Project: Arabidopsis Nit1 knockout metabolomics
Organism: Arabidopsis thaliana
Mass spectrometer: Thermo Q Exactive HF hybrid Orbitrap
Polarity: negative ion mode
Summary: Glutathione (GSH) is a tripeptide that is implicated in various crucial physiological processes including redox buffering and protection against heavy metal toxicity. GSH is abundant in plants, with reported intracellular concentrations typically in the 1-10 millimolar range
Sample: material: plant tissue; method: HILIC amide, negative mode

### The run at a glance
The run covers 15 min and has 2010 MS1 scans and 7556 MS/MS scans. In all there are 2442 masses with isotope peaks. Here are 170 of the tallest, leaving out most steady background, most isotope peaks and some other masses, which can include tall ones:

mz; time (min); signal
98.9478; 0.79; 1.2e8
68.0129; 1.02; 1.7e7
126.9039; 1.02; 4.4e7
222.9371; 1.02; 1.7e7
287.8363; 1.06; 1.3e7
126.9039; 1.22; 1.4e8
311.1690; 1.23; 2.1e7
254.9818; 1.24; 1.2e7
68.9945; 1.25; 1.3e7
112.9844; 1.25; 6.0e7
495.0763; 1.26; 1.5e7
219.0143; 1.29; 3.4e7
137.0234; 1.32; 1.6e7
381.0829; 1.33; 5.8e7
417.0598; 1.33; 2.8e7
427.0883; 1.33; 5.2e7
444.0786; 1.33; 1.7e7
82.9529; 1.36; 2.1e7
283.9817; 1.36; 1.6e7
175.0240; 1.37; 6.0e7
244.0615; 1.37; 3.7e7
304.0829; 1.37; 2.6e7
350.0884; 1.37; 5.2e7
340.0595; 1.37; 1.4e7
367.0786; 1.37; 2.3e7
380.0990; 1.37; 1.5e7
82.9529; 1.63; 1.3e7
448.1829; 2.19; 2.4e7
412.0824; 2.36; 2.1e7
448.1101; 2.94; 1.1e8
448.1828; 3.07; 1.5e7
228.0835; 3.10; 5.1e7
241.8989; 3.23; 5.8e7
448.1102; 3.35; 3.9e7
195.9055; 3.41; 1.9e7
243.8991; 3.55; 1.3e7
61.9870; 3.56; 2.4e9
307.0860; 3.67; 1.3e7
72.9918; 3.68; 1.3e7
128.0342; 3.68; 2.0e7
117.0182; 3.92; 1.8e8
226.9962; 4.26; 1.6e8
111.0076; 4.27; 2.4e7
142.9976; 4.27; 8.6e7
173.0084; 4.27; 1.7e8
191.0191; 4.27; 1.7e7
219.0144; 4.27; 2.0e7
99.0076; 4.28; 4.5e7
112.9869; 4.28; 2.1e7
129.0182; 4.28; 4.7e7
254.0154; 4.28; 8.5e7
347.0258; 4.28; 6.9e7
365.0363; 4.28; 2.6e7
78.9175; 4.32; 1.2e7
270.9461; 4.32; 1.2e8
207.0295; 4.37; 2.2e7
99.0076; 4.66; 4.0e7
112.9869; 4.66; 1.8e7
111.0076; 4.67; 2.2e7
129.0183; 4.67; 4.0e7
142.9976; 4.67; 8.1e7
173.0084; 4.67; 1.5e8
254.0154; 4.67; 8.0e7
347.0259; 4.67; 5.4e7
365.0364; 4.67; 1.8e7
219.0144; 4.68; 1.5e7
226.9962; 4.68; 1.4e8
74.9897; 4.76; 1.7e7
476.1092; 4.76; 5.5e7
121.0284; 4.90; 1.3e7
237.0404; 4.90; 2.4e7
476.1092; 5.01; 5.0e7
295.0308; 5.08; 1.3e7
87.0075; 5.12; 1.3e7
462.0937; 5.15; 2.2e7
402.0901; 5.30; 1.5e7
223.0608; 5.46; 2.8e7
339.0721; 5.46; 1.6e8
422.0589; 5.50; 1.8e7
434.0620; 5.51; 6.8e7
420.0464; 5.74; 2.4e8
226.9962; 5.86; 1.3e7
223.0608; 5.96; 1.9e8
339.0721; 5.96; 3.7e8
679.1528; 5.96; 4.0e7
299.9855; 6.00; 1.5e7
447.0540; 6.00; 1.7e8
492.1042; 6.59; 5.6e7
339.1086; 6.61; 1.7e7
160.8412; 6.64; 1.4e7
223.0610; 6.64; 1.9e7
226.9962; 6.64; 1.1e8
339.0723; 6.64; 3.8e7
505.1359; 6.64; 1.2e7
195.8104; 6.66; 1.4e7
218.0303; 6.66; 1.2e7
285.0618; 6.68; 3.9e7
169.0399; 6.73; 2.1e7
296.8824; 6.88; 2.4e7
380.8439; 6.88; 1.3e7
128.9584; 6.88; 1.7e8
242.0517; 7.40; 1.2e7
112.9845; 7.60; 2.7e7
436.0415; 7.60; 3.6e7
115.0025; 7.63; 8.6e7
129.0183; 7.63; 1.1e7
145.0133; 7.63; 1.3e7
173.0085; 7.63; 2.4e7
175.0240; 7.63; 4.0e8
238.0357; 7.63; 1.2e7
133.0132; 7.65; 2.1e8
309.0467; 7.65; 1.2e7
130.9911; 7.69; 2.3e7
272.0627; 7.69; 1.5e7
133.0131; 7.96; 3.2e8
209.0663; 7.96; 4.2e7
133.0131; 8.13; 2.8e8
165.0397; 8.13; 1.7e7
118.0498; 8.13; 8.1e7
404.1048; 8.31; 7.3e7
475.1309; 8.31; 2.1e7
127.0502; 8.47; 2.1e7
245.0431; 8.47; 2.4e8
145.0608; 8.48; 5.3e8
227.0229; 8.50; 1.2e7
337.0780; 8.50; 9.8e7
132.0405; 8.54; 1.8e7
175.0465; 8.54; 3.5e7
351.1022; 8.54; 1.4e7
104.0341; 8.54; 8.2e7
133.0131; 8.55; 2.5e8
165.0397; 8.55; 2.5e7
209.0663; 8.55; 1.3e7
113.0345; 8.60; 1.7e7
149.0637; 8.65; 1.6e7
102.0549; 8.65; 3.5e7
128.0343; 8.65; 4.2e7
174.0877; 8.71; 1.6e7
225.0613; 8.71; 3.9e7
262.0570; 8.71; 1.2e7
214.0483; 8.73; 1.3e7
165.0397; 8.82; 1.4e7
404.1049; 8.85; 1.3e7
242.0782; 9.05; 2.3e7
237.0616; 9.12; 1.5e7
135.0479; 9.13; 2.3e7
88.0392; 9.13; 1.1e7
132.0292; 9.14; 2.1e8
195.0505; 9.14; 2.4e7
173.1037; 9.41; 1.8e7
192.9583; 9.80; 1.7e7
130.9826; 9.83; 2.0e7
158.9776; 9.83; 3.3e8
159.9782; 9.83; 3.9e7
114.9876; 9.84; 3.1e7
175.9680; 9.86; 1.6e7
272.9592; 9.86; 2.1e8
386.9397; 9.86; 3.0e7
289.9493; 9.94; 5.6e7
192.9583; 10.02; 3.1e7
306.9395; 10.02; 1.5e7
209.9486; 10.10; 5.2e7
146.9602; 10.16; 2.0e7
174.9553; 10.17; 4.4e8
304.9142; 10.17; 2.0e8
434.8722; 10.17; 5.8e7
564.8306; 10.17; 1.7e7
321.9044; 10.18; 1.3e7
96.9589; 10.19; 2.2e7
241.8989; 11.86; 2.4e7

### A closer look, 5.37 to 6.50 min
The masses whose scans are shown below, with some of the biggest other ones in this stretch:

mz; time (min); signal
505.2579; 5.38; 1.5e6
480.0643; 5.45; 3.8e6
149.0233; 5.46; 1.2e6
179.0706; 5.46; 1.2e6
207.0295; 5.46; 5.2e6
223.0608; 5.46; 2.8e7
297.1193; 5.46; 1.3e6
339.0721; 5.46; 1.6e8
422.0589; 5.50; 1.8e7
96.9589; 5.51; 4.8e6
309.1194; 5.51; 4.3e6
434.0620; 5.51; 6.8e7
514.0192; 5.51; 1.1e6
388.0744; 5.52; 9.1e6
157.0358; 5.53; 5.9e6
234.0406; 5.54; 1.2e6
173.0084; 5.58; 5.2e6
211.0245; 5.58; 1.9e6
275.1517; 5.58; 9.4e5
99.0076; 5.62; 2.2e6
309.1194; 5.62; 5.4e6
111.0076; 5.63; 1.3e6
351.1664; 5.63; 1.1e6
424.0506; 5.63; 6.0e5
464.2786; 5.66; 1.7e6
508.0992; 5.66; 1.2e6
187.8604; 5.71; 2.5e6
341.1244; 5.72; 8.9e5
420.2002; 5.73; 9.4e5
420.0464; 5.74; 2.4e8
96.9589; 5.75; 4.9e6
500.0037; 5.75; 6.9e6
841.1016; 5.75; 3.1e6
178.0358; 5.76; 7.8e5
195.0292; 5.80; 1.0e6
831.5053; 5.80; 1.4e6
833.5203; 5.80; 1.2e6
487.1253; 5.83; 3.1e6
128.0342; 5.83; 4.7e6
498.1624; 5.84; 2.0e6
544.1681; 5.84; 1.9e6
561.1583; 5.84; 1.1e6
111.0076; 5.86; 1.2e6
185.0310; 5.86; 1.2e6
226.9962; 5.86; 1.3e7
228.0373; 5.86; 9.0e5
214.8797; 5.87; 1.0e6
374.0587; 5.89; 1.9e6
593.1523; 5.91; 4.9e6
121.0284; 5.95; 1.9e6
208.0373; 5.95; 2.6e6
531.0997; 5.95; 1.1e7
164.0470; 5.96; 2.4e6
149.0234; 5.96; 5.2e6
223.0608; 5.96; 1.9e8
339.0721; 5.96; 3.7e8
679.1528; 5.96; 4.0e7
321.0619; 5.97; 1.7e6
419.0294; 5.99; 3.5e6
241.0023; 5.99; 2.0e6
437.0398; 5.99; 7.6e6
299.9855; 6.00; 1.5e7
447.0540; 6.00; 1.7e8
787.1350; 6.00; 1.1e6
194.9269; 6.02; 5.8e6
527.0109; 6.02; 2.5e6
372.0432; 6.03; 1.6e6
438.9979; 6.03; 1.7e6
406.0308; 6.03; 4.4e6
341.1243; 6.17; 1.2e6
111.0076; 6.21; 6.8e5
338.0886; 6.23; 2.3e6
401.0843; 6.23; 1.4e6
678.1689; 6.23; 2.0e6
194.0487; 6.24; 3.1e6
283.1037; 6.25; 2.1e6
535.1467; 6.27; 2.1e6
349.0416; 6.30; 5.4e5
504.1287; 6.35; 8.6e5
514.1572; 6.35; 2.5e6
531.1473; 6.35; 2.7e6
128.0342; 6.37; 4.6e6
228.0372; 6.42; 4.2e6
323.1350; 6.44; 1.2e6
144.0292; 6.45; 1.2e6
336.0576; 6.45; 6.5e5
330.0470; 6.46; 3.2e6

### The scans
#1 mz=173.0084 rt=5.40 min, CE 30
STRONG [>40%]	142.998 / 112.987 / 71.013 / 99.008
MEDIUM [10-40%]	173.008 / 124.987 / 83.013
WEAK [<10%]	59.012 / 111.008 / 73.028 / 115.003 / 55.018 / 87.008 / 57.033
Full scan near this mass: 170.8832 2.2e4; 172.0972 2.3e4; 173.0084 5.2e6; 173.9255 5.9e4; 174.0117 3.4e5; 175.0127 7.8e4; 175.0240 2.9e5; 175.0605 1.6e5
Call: [M-H]-, C6H6O6, O=C1OC(C(O)CO)C(=O)C1=O, Dehydroascorbic acid [level 2].
Annotated peaks:
173.008 = C6H5O6- (precursor)
142.998 = C5H3O5-
115.003 = C4H3O4-
112.987 = C4HO4- (piece *C1OC(=O)C(=O)C1=O)
111.008 = C5H3O3-
99.008 = C4H3O3-
87.008 = C3H3O3-
83.013 = C4H3O2-
73.028 = C3H5O2-
71.013 = C3H3O2-
59.012 = C2H3O2- acetate or sugar cross-ring ion
57.033 = C3H5O-
55.018 = C3H3O-

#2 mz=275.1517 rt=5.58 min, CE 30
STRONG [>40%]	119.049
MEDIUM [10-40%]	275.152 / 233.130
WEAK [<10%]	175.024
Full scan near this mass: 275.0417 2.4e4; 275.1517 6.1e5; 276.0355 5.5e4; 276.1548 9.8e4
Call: Likely Coumaroyl agmatine, NC(N)=NCCCCNC(=O)C=Cc1ccc(O)cc1 (C14H20N4O2, [M-H]-).
Annotated peaks:
275.152 = C14H19N4O2- (precursor)
233.130 = C13H17N2O2-
119.049 = C8H7O- (piece *C=Cc1ccc(O)cc1)
Ranked candidates for C14H20N4O2 [M-H]-:
Coumaroyl agmatine, NC(N)=NCCCCNC(=O)C=Cc1ccc(O)cc1 76%
something else 24%

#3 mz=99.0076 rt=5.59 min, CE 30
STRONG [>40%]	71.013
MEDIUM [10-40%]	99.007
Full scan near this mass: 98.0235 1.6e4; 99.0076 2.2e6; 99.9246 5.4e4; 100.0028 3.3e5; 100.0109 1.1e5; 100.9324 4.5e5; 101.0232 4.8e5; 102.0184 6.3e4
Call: The ion is C4H3O3-. This scan alone may not settle the call.
Annotated peaks:
99.007 = C4H3O3- (precursor)
71.013 = C3H3O2-

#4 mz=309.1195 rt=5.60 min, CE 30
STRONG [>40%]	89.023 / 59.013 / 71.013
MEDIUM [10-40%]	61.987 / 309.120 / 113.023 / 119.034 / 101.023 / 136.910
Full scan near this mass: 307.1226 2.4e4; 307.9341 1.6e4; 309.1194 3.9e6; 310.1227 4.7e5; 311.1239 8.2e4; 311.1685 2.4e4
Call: Tentative composition C12H21O9-. This scan alone may not settle the call.
Annotated peaks:
119.034 = C4H7O4-
113.023 = C5H5O3-
101.023 = C4H5O3-
89.023 = C3H5O3-
71.013 = C3H3O2-
59.013 = C2H3O2-

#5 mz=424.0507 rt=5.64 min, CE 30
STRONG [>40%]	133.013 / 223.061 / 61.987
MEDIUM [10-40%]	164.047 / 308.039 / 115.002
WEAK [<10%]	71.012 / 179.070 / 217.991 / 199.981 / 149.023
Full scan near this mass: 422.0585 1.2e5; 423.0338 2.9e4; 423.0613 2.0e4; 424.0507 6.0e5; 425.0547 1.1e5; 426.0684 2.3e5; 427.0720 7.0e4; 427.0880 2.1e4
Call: The ion is C12H23ClNO9S2-. Another ion of the same compound would help confirm this.
Annotated peaks:
179.070 = C10H11O3-
164.047 = C6H11ClNO2-
115.002 = C4H3O4-
71.012 = C3H3O2-

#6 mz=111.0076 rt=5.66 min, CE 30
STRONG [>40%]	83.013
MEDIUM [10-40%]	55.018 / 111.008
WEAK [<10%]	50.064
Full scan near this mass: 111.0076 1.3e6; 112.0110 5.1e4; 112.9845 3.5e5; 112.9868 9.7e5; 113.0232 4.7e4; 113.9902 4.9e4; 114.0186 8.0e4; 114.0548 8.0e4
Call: Ion C5H3O3-, likely [M-H]- of C5H4O3; structure open.
Annotated peaks:
111.008 = C5H3O3- (precursor)
83.013 = C4H3O2-
55.018 = C3H3O-
Ranked candidates for C5H4O3 [M-H]-:
3-hydroxy-2H-pyran-2-one, O=c1occcc1O 16%
3-Hydroxy-4H-pyran-4-one, O=c1ccocc1O 3%
something else 81%

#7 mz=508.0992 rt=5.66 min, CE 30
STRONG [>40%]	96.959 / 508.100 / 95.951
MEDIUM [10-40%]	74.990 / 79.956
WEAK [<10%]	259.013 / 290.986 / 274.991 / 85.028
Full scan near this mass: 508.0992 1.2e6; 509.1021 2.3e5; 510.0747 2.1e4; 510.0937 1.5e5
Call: Likely (Methylsulfonyl)octyl glucosinolate, CS(=O)(=O)CCCCCCCCC(=NOS(=O)(=O)O)SC1OC(CO)C(O)C(O)C1O or a close isomer (C16H31NO11S3, [M-H]-). Likely class: Organooxygen compounds.
Annotated peaks:
508.100 = C16H30NO11S3- (precursor)
96.959 = HO4S-
74.990 = C2H3OS-
Ranked candidates for C16H31NO11S3 [M-H]-:
(Methylsulfonyl)octyl glucosinolate, CS(=O)(=O)CCCCCCCCC(=NOS(=O)(=O)O)SC1OC(CO)C(O)C(O)C1O 22%
something else 78%

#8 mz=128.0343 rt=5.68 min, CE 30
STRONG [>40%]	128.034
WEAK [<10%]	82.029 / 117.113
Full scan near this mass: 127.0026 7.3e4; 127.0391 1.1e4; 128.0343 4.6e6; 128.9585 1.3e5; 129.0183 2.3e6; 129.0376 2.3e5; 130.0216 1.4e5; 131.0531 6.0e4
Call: The ion is C5H6NO3-. This scan alone may not settle the call.
Annotated peaks:
128.034 = C5H6NO3- (precursor)
82.029 = C4H4NO-

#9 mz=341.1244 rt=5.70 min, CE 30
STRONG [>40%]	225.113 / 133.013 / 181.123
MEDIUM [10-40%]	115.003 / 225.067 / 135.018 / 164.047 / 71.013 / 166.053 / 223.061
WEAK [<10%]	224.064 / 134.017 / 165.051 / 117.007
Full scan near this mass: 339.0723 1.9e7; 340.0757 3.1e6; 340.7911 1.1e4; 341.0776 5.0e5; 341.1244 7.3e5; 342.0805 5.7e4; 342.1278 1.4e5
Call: Tentative composition C16H21O8-.
Annotated peaks:
225.113 = C12H17O4-
223.061 = C11H11O5-
181.123 = C11H17O2-
133.013 = C4H5O5-
115.003 = C4H3O4-
71.013 = C3H3O2-

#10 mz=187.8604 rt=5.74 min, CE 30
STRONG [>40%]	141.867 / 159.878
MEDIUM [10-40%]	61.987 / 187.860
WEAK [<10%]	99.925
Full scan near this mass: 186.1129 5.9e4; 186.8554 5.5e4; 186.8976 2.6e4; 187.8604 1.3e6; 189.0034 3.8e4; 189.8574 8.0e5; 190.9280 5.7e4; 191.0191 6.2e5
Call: Likely inorganic or metal-containing ion.

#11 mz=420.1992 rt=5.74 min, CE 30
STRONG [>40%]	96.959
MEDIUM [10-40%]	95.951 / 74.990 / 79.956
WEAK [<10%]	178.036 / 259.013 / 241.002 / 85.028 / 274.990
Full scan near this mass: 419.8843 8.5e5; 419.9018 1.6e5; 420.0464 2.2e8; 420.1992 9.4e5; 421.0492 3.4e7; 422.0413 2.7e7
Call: Ranked ion formulas (unconfirmed): C18H34N3O4S2- 0.22. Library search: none. The spectrum may be mixed.

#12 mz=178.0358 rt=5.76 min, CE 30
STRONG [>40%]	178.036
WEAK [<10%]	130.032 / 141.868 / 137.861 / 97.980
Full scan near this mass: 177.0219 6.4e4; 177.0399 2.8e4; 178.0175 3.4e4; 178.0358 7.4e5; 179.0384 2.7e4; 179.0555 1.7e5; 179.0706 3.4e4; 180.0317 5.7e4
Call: Likely inorganic or metal-containing ion.

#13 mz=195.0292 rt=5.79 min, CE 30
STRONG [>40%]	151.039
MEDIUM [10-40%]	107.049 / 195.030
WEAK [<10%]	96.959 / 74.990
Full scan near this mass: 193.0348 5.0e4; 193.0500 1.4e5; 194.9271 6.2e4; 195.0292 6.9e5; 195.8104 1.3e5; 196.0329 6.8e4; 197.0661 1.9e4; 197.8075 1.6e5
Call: Tentative composition C9H7O5-.
Annotated peaks:
195.030 = C9H7O5- (precursor)
151.039 = C8H7O3-
107.049 = C7H7O-

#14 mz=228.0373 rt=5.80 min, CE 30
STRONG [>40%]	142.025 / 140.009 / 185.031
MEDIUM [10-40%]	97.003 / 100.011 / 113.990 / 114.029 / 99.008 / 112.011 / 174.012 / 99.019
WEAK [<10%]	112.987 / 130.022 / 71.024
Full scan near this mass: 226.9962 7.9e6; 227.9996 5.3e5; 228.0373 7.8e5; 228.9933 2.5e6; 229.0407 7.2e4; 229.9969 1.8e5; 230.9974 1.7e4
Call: Tentative composition C6H6N5O5-.
Annotated peaks:
185.031 = C5H5N4O4-
142.025 = C4H4N3O3-
140.009 = C4H2N3O3-
114.029 = C3H4N3O2-
99.019 = C3H3N2O2-
97.003 = C3HN2O2-

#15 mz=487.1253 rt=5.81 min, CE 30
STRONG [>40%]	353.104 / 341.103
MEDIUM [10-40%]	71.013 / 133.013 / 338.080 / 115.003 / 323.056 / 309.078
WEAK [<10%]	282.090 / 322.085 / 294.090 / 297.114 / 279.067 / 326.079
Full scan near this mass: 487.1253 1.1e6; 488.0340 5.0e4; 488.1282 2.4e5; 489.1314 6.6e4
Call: The ion is C24H23O11-.

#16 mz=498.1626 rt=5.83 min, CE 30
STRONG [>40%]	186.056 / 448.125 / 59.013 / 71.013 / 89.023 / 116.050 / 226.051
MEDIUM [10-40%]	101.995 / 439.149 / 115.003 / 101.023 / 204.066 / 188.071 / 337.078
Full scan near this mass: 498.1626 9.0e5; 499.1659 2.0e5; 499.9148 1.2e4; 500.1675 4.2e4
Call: Ion C22H28NO12-, likely [M-H]- of C22H29NO12; structure open.
Annotated peaks:
448.125 = C21H22NO10-
226.051 = C13H8NO3-
204.066 = C11H10NO3-
188.071 = C11H10NO2-
186.056 = C11H8NO2-
116.050 = C8H6N-
115.003 = C4H3O4-
101.023 = C4H5O3-
89.023 = C3H5O3-
71.013 = C3H3O2-
59.013 = C2H3O2-
Ranked candidates for C22H29NO12 [M-H]-:
COn1cc(CC2(O)C(=O)OC(C(CO)OC3OC(CO)C(O)C(O)C3O)C2O)c2ccccc21 14%
O=C1OC(C(OC2OC(CO)C(O)C(O)C2O)C(O)CO)C(O)C1(O)Cc1c[nH]c2ccccc12 (in silico) 4%
something else 82%

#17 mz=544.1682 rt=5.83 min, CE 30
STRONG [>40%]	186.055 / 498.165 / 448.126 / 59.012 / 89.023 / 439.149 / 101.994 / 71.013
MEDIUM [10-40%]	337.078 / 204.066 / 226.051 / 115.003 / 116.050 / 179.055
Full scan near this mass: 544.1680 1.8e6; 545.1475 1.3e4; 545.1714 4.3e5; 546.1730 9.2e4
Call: Appears at about the same time as scan 16, and together they fit one molecule, C22H29NO12, as [M-H]- there and [M+HCOO]- here. The ion is then C23H30NO14-.
Annotated peaks:
226.051 = C13H8NO3-
204.066 = C11H10NO3-
186.055 = C11H8NO2-
179.055 = C6H11O6-
116.050 = C8H6N-
115.003 = C4H3O4-
89.023 = C3H5O3-
71.013 = C3H3O2-
59.012 = C2H3O2-

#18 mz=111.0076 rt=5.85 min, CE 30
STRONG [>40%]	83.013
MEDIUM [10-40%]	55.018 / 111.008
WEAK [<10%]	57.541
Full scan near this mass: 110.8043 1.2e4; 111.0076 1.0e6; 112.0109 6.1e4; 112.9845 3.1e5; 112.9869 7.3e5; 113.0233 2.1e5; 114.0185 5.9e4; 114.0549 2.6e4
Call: Ion C5H3O3-, likely [M-H]- of C5H4O3; structure open. This scan alone may not settle the call.
Annotated peaks:
111.008 = C5H3O3- (precursor)
83.013 = C4H3O2-
55.018 = C3H3O-

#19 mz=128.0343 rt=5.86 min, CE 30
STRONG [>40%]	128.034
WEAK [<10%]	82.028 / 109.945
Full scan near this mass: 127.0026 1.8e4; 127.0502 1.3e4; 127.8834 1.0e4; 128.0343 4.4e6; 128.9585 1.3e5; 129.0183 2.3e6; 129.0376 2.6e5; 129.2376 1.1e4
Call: Tentative composition C5H6NO3-. This scan alone may not settle the call.
Annotated peaks:
128.034 = C5H6NO3- (precursor)
82.028 = C4H4NO-

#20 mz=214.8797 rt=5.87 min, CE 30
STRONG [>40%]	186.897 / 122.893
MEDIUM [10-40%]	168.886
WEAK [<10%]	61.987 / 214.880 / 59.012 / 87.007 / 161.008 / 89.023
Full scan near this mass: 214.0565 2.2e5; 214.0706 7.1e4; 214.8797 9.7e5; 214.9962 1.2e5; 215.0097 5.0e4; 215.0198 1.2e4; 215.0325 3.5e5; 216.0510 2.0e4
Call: Likely inorganic or metal-containing ion.

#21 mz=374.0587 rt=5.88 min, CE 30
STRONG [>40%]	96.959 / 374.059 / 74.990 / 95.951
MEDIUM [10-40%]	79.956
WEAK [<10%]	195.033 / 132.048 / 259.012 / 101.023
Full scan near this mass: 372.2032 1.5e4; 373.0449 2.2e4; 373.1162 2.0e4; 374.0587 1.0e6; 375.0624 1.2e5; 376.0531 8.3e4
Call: Ion C11H20NO9S2-, likely [M-H]- of C11H21NO9S2; structure open.
Annotated peaks:
374.059 = C11H20NO9S2- (precursor)
96.959 = HO4S-
74.990 = C2H3OS-
Ranked candidates for C11H21NO9S2 [M-H]-:
CCC(C)C(=NOS(=O)(=O)O)SC1OC(CO)C(O)C(O)C1O 13%
Butyl glucosinolate, CCCCC(=NOS(=O)(=O)O)SC1OC(CO)C(O)C(O)C1O 11%
2-Methylpropyl glucosinolate, CC(C)CC(=NOS(=O)(=O)O)SC1OC(CO)C(O)C(O)C1O 3%
something else 73%

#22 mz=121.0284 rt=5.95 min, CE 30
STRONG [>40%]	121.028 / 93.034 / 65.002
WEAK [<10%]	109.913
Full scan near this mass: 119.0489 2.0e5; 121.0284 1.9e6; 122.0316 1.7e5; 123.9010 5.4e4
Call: Ion C7H5O2-, likely [M-H]- of C7H6O2; structure open.
Annotated peaks:
121.028 = C7H5O2- (precursor)
93.034 = C6H5O-
65.002 = C4HO-
Ranked candidates for C7H6O2 [M-H]-:
3-Hydroxybenzaldehyde, O=Cc1cccc(O)c1 12%
2-Hydroxybenzaldehyde, O=Cc1ccccc1O 5%
2-hydroxy-4-methylidenecyclohexa-2,5-dien-1-one, C=C1C=CC(=O)C(O)=C1 5%
something else 78%

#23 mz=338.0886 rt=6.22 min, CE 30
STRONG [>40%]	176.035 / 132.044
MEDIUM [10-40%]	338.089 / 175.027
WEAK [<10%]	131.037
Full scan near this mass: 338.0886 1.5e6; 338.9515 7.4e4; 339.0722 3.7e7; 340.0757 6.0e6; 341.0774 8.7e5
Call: Ion C15H16NO8-, likely [M-H]- of C15H17NO8; structure open.
Annotated peaks:
338.089 = C15H16NO8- (precursor)
176.035 = C9H6NO3-
132.044 = C8H6NO-

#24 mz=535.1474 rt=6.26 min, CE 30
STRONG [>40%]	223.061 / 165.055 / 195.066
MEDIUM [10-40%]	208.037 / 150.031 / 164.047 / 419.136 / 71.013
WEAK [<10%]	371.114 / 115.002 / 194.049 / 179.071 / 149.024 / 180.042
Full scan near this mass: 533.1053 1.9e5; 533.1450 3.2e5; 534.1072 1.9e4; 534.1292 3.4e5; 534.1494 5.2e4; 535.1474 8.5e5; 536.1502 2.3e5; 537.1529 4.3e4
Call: Tentative: Feruloylmalate(4-O-8)Sinapylalcohol-2 (C25H28O13, [M-H]-), COc1cc(C=CC(=O)OC(CC(=O)O)C(=O)O)ccc1OC(CO)C(O)c1cc(OC)c(O)c(OC)c1, or a close isomer.
Annotated peaks:
223.061 = C11H11O5-
195.066 = C10H11O4-
165.055 = C9H9O3-
149.024 = C8H5O3-
115.002 = C4H3O4-
71.013 = C3H3O2-

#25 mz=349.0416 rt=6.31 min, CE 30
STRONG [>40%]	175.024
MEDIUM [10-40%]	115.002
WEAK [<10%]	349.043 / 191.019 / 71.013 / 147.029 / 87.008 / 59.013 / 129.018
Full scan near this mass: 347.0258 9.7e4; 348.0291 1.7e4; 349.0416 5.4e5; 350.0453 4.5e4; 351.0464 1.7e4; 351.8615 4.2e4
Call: Tentative composition C12H13O12-.
Annotated peaks:
191.019 = C6H7O7-
175.024 = C6H7O6-
147.029 = C5H7O5-
115.002 = C4H3O4-
87.008 = C3H3O3-
71.013 = C3H3O2-
59.013 = C2H3O2-
Ranked candidates for C12H14O12 [M-H]-:
O=C(O)CC(O)(CC(=O)OC1=C(O)C(=O)OC1C(O)CO)C(=O)O 17%
O=C1OC(C(O)CO)C(O)=C1OC(=O)C(O)C1OC(=O)C(O)C1O (in silico) 3%
something else 80%

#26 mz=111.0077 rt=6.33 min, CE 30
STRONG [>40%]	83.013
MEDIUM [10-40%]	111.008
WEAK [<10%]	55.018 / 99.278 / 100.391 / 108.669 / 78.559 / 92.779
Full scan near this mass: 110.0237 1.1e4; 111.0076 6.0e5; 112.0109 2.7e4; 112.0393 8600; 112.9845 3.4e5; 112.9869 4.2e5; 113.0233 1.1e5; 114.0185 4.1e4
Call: Ion C5H3O3-, likely [M-H]- of C5H4O3; structure open. This scan alone may not settle the call.
Annotated peaks:
111.008 = C5H3O3- (precursor)
83.013 = C4H3O2-
55.018 = C3H3O-

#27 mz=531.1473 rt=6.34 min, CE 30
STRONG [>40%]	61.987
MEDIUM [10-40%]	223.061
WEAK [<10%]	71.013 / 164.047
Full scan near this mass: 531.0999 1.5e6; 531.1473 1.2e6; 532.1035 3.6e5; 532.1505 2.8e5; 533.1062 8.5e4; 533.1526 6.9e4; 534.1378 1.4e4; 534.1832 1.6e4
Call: Ranked ion formulas (unconfirmed): C21H27N2O14- 0.11. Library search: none. The spectrum may be mixed.

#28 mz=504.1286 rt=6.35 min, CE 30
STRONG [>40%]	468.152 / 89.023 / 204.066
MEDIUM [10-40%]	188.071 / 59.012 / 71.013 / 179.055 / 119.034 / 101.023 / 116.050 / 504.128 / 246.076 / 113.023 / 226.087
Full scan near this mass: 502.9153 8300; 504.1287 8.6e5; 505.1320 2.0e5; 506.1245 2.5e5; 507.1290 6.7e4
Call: Ion C21H27ClNO11-, likely [M+Cl]- of C21H27NO11; structure open.
Annotated peaks:
504.128 = C21H27ClNO11- (precursor)
246.076 = C13H12NO4-
226.087 = C14H12NO2-
204.066 = C11H10NO3-
188.071 = C11H10NO2-
179.055 = C6H11O6-
119.034 = C4H7O4-
116.050 = C8H6N-
113.023 = C5H5O3-
101.023 = C4H5O3-
89.023 = C3H5O3-
71.013 = C3H3O2-
59.012 = C2H3O2-
Ranked candidates for C21H27NO11 [M+Cl]-:
O=C1OC(C(CO)OC2OC(CO)C(O)C(O)C2O)C(O)C1(O)Cc1c[nH]c2ccccc12 21%
O=C1OC(C(O)CO)C(OC2OC(CO)C(O)C(O)C2O)C1(O)Cc1c[nH]c2ccccc12 (in silico) 3%
something else 76%

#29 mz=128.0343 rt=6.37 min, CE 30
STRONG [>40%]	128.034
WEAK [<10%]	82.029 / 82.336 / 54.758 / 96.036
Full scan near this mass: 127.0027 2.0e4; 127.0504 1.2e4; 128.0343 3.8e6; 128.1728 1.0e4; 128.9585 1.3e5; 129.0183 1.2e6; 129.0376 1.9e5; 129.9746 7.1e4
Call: The ion is C5H6NO3-. This scan alone may not settle the call.

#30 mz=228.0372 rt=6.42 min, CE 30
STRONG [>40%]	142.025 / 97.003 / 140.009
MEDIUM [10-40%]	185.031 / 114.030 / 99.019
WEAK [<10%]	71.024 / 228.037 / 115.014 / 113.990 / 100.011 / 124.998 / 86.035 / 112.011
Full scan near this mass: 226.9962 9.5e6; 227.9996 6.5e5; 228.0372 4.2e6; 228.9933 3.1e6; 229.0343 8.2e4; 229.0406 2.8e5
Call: Tentative composition C6H6N5O5-.
Annotated peaks:
228.037 = C6H6N5O5- (precursor)
185.031 = C5H5N4O4-
142.025 = C4H4N3O3-
140.009 = C4H2N3O3-
114.030 = C3H4N3O2-
99.019 = C3H3N2O2-
97.003 = C3HN2O2-
71.024 = C2H3N2O-

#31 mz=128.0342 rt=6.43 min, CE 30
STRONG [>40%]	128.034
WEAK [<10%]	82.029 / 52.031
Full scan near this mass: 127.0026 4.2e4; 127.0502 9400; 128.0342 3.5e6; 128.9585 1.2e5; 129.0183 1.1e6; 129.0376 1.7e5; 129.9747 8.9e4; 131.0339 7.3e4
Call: The ion is C5H6NO3-. This scan alone may not settle the call.
Annotated peaks:
128.034 = C5H6NO3- (precursor)
82.029 = C4H4NO-

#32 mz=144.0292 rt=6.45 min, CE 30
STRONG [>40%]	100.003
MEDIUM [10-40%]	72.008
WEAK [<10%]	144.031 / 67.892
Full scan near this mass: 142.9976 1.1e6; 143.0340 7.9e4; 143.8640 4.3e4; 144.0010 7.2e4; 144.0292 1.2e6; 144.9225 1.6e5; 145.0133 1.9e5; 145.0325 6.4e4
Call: Ion C5H6NO4-, likely [M-H]- of C5H7NO4; structure open. This scan alone may not settle the call.
Annotated peaks:
100.003 = C3H2NO3-
72.008 = C2H2NO2-

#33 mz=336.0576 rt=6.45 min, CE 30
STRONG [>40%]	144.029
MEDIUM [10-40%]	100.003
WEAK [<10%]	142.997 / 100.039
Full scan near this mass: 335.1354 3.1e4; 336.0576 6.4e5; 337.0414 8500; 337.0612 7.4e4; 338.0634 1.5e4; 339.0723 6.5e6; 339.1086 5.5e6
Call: No formula scored well. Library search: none.

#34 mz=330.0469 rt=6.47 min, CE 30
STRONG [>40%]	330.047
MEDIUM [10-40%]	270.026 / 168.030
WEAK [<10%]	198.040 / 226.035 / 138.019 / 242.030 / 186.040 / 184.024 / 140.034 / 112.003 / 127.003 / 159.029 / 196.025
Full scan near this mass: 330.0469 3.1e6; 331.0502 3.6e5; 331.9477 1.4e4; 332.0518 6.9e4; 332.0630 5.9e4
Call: Mass differences fit C2H4O2 to 270.026. Ranked ion formulas (unconfirmed): C12H12NO10- 0.71. The first would be C12H13NO10 as [M-H]-. Assuming C12H12NO10-: fragments: 270.026 C10H8NO8-, 242.030 C9H8NO7-, 226.035 C9H8NO6-, 198.040 C8H8NO5-, 196.025 C8H6NO5-, 186.040 C7H8NO5-, 184.024 C7H6NO5-, 168.030 C7H6NO4-, 159.029 C6H7O5-, 140.034 C6H6NO3-, 138.019 C6H4NO3-, 127.003 C5H3O4-, 112.003 C4H2NO3-. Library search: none.

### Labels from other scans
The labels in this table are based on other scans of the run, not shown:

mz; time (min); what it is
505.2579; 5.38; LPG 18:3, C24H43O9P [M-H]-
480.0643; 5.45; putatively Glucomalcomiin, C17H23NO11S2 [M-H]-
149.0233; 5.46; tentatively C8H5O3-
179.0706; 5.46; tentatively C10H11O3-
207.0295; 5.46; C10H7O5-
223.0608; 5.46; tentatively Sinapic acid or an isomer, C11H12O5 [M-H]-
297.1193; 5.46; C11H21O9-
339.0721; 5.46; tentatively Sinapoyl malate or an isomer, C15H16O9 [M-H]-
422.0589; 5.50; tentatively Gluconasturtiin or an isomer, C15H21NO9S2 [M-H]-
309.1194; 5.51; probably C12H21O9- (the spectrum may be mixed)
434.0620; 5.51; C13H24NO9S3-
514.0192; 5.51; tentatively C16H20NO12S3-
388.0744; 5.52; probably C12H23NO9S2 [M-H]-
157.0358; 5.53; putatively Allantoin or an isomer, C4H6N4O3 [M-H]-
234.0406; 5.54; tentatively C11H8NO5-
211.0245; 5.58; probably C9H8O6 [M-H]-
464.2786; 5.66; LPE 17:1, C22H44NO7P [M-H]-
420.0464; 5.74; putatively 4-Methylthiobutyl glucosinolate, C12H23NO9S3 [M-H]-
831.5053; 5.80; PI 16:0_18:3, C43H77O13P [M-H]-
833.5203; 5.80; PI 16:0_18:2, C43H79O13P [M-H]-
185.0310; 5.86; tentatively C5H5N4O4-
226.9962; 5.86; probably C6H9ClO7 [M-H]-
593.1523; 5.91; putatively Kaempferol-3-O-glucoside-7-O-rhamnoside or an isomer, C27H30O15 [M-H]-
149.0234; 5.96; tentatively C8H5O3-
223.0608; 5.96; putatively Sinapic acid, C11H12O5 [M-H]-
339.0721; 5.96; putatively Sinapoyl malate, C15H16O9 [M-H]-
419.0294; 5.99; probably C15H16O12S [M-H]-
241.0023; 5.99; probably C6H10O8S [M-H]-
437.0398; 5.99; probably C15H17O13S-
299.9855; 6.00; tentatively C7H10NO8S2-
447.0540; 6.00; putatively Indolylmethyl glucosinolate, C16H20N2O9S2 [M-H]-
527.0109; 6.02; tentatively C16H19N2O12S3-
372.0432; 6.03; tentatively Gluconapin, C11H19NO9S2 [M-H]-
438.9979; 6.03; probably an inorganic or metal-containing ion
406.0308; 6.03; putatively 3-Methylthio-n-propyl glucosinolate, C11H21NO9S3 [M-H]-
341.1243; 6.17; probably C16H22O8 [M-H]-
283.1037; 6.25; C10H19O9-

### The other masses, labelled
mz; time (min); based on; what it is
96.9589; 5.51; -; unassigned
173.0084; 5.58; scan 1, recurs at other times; putatively Dehydroascorbic acid, C6H6O6 [M-H]- (perhaps background, or a peak's tail)
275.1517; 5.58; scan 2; likely Coumaroyl agmatine, C14H20N4O2 [M-H]-
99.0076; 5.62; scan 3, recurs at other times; probably C4H3O3- (perhaps background, or a peak's tail)
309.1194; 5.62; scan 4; tentatively C12H21O9-
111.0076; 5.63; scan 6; probably C5H4O3 [M-H]-
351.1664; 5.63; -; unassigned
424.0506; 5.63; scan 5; probably C12H23ClNO9S2-
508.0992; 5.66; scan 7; likely (Methylsulfonyl)octyl glucosinolate or an isomer, C16H31NO11S3 [M-H]-
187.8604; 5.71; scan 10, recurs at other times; probably an inorganic or metal-containing ion (perhaps background, or a peak's tail)
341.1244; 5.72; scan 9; tentatively C16H21O8-
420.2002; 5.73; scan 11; unassigned
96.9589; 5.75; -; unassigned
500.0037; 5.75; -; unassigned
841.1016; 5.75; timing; probably [2M-H]- of the molecule that gives 420.0464 (putatively 4-Methylthiobutyl glucosinolate)
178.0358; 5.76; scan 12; probably an inorganic or metal-containing ion
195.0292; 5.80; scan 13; tentatively C9H7O5-
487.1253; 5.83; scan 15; probably C24H23O11-
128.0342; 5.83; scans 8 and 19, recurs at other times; probably C5H6NO3- (perhaps background, or a peak's tail)
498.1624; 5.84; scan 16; probably C22H29NO12 [M-H]-
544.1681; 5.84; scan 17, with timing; probably [M+HCOO]- of the molecule that gives 498.1624 (C22H29NO12)
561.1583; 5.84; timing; probably [M+NO3]- of the molecule that gives 498.1624 (C22H29NO12)
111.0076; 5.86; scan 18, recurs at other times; probably C5H4O3 [M-H]- (perhaps background, or a peak's tail)
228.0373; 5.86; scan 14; tentatively C6H6N5O5-
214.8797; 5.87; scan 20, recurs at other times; probably an inorganic or metal-containing ion (perhaps background, or a peak's tail)
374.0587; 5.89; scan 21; probably C11H21NO9S2 [M-H]-
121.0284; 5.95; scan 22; probably C7H6O2 [M-H]-
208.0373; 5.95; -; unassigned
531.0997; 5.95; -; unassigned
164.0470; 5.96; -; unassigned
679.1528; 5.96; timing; probably [2M-H]- of the molecule that gives 339.0721 (putatively Sinapoyl malate)
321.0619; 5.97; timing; probably [M-H-H2O]- of the molecule that gives 339.0721 (putatively Sinapoyl malate)
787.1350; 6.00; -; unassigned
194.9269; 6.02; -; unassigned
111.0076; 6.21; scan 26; probably C5H4O3 [M-H]-
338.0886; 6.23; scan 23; probably C15H17NO8 [M-H]-
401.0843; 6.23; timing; probably [M+NO3]- of the molecule that gives 338.0886 (C15H17NO8)
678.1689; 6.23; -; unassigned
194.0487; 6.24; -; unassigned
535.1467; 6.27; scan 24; tentatively Feruloylmalate(4-O-8)Sinapylalcohol-2 or an isomer, C25H28O13 [M-H]-
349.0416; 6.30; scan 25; tentatively C12H13O12-
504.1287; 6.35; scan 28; probably C21H27NO11 [M+Cl]-
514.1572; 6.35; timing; probably [M+HCOO]- of the molecule that gives 504.1287 (C21H27NO11)
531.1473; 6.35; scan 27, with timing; probably [M+NO3]- of the molecule that gives 504.1287 (C21H27NO11)
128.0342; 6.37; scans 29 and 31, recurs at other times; probably C5H6NO3- (perhaps background, or a peak's tail)
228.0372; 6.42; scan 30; tentatively C6H6N5O5-
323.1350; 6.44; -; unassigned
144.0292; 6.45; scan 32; probably C5H7NO4 [M-H]-
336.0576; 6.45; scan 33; unassigned
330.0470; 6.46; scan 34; unassigned

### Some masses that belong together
- At 5.74 min, 2 masses probably come from one molecule, putatively 4-Methylthiobutyl glucosinolate (C12H23NO9S3): 420.0464 [M-H]- and 841.1016 [2M-H]-.
- At 5.84 min, 3 masses probably come from one molecule, C22H29NO12: 498.1624 [M-H]-, 544.1681 [M+HCOO]- and 561.1583 [M+NO3]-.
- At 5.96 min, 3 masses probably come from one molecule, putatively Sinapoyl malate (C15H16O9): 339.0721 [M-H]-, 321.0619 [M-H-H2O]- and 679.1528 [2M-H]-.
- At 6.23 min, 2 masses probably come from one molecule, C15H17NO8: 338.0886 [M-H]- and 401.0843 [M+NO3]-.
- At 6.35 min, 3 masses probably come from one molecule, C21H27NO11: 504.1287 [M+Cl]-, 514.1572 [M+HCOO]- and 531.1473 [M+NO3]-.